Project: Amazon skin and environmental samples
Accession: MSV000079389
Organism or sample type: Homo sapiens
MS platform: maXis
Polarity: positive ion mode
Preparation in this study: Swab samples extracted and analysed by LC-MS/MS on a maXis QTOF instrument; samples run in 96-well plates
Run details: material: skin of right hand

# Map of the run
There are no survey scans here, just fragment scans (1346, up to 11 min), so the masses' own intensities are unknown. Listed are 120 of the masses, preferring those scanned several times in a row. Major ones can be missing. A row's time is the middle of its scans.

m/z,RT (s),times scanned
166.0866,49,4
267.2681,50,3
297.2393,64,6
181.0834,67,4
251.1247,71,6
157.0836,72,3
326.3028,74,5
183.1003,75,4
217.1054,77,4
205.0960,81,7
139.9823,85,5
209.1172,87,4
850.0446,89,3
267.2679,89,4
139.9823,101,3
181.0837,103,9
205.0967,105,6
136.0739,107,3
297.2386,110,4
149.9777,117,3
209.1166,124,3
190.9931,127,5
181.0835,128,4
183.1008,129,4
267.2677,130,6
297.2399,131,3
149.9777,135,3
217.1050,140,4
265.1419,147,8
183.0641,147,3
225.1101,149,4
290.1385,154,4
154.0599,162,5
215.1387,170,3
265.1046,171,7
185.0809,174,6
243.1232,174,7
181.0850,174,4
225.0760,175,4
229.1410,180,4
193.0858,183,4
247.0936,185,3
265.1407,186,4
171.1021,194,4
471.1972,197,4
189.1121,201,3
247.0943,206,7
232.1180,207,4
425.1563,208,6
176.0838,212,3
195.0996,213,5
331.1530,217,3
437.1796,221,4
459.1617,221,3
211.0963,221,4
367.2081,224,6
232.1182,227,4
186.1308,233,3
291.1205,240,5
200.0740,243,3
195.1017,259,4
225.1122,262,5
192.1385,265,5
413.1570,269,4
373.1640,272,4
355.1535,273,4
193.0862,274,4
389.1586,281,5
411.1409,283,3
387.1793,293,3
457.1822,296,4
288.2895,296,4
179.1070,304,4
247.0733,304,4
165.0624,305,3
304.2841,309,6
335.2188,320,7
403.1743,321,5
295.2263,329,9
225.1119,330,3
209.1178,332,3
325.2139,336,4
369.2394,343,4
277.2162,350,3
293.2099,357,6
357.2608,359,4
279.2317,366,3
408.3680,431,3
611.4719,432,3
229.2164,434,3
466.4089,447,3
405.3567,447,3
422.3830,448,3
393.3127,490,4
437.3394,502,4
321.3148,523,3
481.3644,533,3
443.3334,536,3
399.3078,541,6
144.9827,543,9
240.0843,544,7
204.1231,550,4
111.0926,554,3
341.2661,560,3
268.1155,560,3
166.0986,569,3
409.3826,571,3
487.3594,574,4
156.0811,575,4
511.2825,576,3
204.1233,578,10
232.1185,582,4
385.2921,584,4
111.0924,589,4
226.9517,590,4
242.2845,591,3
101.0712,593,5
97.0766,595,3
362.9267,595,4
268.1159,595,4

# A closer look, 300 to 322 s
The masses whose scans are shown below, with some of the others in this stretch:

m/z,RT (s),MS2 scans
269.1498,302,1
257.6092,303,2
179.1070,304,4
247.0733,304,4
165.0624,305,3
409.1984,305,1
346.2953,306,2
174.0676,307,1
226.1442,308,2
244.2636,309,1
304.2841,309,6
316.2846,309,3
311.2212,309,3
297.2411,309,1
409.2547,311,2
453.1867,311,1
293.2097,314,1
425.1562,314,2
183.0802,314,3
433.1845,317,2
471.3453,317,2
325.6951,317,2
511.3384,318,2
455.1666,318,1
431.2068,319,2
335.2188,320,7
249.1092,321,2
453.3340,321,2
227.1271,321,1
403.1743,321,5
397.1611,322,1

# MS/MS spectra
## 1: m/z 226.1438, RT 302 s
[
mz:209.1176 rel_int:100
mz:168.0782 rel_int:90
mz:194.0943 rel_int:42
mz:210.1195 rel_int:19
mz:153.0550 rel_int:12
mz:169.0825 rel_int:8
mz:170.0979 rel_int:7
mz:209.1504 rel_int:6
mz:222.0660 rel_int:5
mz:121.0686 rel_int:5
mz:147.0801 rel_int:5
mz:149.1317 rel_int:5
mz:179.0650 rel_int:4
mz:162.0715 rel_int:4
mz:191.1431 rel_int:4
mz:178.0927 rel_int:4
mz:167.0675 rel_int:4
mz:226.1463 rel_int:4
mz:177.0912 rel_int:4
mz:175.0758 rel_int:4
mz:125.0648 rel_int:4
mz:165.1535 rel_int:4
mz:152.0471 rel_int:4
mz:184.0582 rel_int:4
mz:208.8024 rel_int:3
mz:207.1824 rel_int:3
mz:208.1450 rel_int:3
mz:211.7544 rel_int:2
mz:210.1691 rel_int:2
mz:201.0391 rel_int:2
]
Likely formula C12H16O3 ([M+NH4]+, ion C12H20NO3+).
Annotated peaks:
  147.0801 C10H11O+
  149.1317 C11H17+ (loss of CH3NO3)
  153.0550 C8H9O3+ (loss of C4H11N)
  168.0782 C9H12O3+•
  177.0912 C11H13O2+
  194.0943 C11H14O3+•
  209.1176 C12H17O3+ (loss of NH3)
  226.1463 C12H20NO3+ (precursor)
Possible structures (probability):
  0.36 Elemicin, C=CCc1cc(OC)c(OC)c(OC)c1 as [M+NH4]+
  0.15 3,4,5-Trimethoxyamphetamine, COc1cc(CC(C)N)cc(OC)c1OC as [M+H]+
  0.10 gamma-Asarone, C=CCc1cc(OC)c(OC)cc1OC as [M+NH4]+
  0.39 other

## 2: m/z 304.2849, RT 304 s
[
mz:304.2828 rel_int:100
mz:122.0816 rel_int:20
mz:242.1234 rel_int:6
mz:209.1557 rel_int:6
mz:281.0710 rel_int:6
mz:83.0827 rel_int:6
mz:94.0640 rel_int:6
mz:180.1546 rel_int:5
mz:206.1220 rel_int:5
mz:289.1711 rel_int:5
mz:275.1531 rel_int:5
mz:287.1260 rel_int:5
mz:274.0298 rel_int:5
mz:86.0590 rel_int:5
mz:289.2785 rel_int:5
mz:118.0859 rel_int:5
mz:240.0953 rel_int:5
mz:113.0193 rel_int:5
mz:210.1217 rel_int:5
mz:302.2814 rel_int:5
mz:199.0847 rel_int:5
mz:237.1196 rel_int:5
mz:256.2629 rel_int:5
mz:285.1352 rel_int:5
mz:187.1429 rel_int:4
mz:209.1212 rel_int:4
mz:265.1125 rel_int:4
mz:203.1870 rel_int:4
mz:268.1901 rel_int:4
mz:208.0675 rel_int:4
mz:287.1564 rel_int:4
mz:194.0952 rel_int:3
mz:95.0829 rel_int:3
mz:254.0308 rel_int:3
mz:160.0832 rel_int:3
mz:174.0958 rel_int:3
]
Best ion formula, uncertain: C17H38NO3+.

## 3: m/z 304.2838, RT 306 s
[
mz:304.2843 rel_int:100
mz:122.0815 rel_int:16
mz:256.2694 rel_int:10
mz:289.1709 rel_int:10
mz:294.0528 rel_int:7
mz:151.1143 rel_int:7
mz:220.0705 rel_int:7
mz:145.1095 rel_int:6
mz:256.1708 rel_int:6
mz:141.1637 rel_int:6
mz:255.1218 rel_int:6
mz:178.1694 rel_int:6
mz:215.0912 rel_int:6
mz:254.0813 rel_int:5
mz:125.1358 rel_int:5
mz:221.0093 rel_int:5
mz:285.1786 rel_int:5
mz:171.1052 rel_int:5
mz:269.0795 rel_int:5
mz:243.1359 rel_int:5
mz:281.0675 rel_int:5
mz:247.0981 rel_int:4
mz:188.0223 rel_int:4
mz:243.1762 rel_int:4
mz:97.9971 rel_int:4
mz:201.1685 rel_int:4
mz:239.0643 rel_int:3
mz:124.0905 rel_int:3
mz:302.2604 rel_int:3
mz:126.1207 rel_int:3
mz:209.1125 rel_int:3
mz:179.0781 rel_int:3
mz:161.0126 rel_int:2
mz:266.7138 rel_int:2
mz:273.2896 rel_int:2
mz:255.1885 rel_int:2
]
Best ion formula, uncertain: C17H38NO3+. A better scan would help confirm this.

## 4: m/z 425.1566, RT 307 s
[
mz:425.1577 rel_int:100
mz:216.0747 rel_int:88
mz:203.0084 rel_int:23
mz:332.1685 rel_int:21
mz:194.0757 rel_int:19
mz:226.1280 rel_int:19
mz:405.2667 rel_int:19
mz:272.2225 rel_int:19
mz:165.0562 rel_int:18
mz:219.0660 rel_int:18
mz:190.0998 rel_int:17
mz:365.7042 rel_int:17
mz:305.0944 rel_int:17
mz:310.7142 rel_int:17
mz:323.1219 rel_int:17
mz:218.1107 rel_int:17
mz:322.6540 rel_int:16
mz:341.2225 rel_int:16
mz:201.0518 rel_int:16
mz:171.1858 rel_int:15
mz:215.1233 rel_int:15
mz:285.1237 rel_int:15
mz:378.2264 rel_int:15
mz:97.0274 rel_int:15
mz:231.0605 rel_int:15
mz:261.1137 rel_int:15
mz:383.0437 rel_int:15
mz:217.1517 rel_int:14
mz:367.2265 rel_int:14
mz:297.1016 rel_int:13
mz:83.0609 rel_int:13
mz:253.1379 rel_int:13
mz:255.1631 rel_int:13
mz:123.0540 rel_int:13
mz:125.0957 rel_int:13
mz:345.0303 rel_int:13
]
Best ion formula, uncertain: C22H26NaO7+.

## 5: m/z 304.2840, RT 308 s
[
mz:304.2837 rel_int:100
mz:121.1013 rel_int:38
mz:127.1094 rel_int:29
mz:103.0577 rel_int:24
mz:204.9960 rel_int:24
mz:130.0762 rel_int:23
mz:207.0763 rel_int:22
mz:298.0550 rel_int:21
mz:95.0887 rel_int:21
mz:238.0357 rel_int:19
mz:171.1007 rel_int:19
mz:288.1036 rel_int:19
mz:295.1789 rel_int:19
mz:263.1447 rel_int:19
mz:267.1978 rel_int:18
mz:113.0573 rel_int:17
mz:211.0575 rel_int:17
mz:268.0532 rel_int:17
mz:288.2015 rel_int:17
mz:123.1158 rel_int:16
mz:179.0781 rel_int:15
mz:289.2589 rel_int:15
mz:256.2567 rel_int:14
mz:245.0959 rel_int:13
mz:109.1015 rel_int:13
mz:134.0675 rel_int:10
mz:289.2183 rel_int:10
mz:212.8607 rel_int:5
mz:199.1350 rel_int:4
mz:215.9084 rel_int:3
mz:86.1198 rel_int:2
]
Best ion formula, uncertain: C17H38NO3+. A better scan would help confirm this. Some main peaks are unassigned, so the spectrum may be mixed.

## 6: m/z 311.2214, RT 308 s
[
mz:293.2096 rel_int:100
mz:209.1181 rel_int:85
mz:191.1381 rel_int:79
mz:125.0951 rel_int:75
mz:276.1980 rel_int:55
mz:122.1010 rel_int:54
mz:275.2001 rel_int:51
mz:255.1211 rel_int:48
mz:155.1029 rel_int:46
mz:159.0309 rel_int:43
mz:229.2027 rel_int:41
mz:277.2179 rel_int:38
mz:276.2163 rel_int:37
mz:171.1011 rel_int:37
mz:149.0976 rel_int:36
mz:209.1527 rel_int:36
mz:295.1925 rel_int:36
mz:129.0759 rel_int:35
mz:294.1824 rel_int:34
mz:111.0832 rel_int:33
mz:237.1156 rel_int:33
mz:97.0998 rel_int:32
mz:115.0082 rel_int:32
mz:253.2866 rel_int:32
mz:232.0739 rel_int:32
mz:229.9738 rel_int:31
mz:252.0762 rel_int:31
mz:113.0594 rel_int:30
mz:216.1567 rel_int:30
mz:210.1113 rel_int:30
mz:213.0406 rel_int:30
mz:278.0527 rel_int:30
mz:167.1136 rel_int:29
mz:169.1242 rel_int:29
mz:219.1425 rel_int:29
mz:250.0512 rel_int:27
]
Likely formula C18H30O4 ([M+H]+, ion C18H31O4+). Some main peaks are unassigned, so the spectrum may be mixed.

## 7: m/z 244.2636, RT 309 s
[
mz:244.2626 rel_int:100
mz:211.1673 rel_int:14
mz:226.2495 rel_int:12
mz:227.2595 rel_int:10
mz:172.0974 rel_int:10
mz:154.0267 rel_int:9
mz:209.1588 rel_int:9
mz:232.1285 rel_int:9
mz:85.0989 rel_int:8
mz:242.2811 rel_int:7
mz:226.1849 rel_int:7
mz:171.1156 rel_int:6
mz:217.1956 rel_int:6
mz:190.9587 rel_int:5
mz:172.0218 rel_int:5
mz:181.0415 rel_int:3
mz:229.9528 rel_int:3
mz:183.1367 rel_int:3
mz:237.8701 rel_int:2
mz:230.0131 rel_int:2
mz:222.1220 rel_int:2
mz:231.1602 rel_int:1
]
Best ion formula, uncertain: C15H34NO+. A better scan would help confirm this.

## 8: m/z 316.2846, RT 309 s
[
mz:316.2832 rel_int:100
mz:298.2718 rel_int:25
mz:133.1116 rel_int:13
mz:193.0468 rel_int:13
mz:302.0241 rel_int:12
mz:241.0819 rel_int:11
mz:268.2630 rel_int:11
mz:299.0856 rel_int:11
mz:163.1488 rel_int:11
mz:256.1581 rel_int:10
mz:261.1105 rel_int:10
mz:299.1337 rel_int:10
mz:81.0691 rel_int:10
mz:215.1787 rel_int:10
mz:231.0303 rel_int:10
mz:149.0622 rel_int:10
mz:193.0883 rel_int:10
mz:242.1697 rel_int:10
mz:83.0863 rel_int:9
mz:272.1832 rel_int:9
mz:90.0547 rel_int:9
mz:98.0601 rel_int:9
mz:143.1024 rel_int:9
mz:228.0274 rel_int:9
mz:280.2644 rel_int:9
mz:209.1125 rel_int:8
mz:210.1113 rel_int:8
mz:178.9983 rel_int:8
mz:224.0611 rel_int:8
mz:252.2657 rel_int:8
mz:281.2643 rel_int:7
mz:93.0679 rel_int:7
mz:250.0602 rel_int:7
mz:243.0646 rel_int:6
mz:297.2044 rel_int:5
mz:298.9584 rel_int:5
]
Best ion formula, uncertain: C18H38NO3+.

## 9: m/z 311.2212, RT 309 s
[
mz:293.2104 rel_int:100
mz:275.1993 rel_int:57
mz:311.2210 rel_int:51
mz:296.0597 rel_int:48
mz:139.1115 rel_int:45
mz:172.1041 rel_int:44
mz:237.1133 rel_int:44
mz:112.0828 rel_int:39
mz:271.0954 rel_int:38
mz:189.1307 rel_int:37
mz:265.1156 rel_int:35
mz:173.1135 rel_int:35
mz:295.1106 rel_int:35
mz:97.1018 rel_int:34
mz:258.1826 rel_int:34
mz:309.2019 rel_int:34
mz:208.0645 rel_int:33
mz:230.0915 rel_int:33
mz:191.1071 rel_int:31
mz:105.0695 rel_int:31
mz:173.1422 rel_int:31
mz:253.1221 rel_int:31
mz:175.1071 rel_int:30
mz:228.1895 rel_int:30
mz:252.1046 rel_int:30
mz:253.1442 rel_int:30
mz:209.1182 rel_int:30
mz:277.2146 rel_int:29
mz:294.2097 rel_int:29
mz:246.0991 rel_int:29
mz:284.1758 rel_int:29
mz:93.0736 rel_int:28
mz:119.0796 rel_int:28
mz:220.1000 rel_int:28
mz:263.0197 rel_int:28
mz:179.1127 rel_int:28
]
The ion is C18H31O4+. A better scan would help confirm this. Some main peaks are unassigned, so the spectrum may be mixed.

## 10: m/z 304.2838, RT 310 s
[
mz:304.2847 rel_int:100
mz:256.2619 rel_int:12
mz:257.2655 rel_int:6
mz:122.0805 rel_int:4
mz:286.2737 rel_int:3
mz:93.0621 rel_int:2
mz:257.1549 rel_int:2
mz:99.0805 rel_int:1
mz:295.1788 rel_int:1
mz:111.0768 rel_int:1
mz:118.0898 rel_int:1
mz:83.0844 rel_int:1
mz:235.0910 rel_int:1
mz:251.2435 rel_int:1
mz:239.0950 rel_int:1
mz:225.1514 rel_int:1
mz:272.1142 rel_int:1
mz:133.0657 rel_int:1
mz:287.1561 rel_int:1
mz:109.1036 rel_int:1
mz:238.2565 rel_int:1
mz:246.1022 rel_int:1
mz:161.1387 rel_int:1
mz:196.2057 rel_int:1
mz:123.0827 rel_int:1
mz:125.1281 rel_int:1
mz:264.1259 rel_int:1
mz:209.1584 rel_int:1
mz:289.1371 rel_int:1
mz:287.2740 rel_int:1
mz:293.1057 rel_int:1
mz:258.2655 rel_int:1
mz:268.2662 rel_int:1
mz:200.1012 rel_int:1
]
Best ion formula, uncertain: C17H38NO3+. A better scan would help confirm this.

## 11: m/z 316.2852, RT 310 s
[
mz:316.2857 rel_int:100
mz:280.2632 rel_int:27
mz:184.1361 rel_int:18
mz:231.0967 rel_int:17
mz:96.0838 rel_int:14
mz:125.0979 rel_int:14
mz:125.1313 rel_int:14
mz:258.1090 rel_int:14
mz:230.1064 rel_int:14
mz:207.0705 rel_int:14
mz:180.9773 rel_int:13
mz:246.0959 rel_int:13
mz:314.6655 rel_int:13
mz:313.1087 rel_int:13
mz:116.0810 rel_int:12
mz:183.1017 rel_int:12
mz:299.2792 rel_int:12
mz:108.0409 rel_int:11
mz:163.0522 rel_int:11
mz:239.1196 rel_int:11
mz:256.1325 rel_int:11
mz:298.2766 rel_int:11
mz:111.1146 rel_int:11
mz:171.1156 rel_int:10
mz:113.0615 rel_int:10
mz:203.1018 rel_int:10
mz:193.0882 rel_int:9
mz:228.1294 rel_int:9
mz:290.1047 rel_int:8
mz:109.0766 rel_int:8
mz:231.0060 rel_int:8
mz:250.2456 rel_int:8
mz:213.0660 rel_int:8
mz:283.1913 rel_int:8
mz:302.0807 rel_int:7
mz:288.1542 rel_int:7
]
The ion is C18H38NO3+. Some main peaks are unassigned, so the spectrum may be mixed.

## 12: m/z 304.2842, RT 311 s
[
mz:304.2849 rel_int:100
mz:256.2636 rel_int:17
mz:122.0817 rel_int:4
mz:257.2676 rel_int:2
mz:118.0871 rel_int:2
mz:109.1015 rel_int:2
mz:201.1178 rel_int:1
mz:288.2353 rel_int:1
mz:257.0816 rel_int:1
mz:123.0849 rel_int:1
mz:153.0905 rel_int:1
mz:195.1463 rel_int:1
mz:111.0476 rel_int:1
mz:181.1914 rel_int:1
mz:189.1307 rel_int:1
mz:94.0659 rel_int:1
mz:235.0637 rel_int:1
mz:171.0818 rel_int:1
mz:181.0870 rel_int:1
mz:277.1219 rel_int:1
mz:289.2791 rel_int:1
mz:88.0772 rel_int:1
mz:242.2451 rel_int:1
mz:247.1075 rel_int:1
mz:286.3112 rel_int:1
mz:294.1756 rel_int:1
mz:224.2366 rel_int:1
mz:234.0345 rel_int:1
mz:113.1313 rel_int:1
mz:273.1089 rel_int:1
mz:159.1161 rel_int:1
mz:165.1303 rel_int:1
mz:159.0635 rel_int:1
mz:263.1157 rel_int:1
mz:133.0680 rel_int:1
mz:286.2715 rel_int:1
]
Best ion formula, uncertain: C17H38NO3+.
Annotated peaks:
  94.0659 C6H8N+
  109.1015 C8H13+
  118.0871 C5H12NO2+ (loss of C12H26O)
  122.0817 C4H12NO3+ (loss of C13H26)
  224.2366 C15H30N+
  256.2636 C16H34NO+ (loss of CH4O2)
  304.2849 C17H38NO3+ (precursor)

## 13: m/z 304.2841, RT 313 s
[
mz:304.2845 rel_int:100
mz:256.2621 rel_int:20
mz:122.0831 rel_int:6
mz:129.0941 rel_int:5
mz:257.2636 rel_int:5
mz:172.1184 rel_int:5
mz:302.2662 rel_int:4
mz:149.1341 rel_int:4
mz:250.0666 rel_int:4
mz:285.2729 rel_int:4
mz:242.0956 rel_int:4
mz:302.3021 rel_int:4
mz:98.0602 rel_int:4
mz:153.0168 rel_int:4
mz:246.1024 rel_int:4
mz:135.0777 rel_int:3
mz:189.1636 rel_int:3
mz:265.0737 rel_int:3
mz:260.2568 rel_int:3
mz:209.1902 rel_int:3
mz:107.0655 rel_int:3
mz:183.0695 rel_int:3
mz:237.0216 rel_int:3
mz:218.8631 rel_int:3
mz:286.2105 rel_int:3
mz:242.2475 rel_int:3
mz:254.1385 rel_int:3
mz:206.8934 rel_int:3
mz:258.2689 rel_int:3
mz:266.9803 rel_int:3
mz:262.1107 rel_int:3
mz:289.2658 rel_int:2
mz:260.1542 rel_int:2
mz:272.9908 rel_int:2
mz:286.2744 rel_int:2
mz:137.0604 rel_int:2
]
Best ion formula, uncertain: C17H38NO3+.

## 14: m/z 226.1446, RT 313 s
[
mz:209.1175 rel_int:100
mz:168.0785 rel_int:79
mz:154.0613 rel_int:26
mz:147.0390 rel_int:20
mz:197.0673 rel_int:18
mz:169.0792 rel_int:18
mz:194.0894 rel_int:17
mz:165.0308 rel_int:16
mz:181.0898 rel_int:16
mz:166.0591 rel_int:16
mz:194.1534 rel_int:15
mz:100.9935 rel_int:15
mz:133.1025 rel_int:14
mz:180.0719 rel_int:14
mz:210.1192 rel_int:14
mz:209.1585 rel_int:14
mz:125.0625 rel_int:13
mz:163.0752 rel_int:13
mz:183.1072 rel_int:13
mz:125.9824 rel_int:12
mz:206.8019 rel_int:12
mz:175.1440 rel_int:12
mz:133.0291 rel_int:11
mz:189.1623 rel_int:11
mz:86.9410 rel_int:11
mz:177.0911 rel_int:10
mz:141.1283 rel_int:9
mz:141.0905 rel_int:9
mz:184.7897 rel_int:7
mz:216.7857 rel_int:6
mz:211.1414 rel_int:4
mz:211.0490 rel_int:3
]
The ion is C12H20NO3+.

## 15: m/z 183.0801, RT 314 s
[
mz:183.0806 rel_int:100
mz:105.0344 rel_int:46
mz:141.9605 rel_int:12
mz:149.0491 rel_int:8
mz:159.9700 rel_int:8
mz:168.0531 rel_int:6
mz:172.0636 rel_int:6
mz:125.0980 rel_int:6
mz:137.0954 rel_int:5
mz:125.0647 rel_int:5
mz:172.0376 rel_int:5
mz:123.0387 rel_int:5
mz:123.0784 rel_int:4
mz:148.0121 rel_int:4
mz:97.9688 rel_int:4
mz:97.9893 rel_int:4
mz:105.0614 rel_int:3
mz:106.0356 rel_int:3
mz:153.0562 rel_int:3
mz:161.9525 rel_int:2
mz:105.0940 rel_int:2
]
Best ion formula, uncertain: C13H11O+. A better scan would help confirm this.

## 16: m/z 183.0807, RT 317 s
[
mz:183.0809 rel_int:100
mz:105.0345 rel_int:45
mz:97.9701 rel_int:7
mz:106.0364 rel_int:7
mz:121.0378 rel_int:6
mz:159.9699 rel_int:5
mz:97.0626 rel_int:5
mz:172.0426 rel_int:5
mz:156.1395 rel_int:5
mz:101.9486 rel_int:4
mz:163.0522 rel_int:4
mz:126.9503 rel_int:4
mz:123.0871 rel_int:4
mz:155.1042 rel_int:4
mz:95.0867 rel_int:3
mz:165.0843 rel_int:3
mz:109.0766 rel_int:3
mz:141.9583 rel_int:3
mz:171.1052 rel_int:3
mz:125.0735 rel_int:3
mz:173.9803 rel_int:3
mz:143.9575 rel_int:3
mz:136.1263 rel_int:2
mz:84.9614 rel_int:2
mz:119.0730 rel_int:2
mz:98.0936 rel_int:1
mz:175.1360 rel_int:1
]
[M+H]+ of C13H10O; best candidate, uncertain: Benzophenone, O=C(c1ccccc1)c1ccccc1. Class: Benzene and substituted derivatives.
Annotated peaks:
  105.0345 C7H5O+ (loss of C6H6)
  183.0809 C13H11O+ (precursor)
Possible structures for C13H10O [M+H]+ (probability):
  0.57 Benzophenone, O=C(c1ccccc1)c1ccccc1
  0.07 Atractylodin, CC=CC#CC#CC=Cc1ccco1
  0.36 other

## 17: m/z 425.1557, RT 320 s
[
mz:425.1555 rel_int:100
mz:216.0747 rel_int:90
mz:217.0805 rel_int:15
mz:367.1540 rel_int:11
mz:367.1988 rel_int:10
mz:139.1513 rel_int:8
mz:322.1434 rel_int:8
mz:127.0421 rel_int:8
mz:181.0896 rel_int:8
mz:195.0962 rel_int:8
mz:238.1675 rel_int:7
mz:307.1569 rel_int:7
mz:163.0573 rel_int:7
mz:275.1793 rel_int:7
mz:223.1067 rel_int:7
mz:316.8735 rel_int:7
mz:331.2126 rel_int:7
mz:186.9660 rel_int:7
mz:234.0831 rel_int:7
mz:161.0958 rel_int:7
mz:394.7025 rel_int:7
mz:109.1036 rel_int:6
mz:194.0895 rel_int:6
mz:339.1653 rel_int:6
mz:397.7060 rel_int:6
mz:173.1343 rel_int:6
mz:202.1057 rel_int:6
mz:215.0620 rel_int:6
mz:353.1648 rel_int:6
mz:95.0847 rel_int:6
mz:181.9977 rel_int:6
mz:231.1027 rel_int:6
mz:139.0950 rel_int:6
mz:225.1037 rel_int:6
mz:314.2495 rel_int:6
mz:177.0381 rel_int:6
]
Best ion formula, uncertain: C22H26NaO7+. A better scan would help confirm this.
Annotated peaks:
  95.0847 C7H11+
  161.0958 C11H13O+
  177.0381 C4H10NaO6+
  216.0747 C11H13NaO3+•
  231.1027 C14H15O3+ (loss of C8H11NaO4)
  425.1555 C22H26NaO7+ (precursor)

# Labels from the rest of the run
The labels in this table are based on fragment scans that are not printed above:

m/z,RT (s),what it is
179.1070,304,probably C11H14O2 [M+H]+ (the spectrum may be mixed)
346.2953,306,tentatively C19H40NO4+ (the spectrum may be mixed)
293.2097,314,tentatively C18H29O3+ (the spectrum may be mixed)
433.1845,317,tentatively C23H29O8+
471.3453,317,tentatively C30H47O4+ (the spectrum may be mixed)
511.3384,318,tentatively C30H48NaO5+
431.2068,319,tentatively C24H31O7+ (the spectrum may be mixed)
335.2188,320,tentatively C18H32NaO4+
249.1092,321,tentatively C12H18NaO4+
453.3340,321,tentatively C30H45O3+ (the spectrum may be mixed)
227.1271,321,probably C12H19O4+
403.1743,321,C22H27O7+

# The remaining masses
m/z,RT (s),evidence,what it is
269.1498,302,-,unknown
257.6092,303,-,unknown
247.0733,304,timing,probably [M+K]+ of the molecule that gives 226.1442 (C12H16O3)
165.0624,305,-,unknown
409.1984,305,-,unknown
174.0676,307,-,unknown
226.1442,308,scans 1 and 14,probably C12H16O3 [M+NH4]+
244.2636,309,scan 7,tentatively C15H34NO+
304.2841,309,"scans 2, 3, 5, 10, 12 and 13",tentatively C17H38NO3+
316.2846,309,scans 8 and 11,tentatively C18H38NO3+
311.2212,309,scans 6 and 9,probably C18H30O4 [M+H]+ (the spectrum may be mixed)
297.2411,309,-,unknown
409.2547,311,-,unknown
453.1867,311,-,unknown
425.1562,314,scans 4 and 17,tentatively C22H26NaO7+
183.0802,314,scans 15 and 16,"tentatively Benzophenone, C13H10O [M+H]+, usually a lab contaminant"
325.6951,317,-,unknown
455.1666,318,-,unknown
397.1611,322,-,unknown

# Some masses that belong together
- At 308 s, 2 masses probably come from one molecule, C12H16O3: 226.1442 [M+NH4]+ and 247.0733 [M+K]+.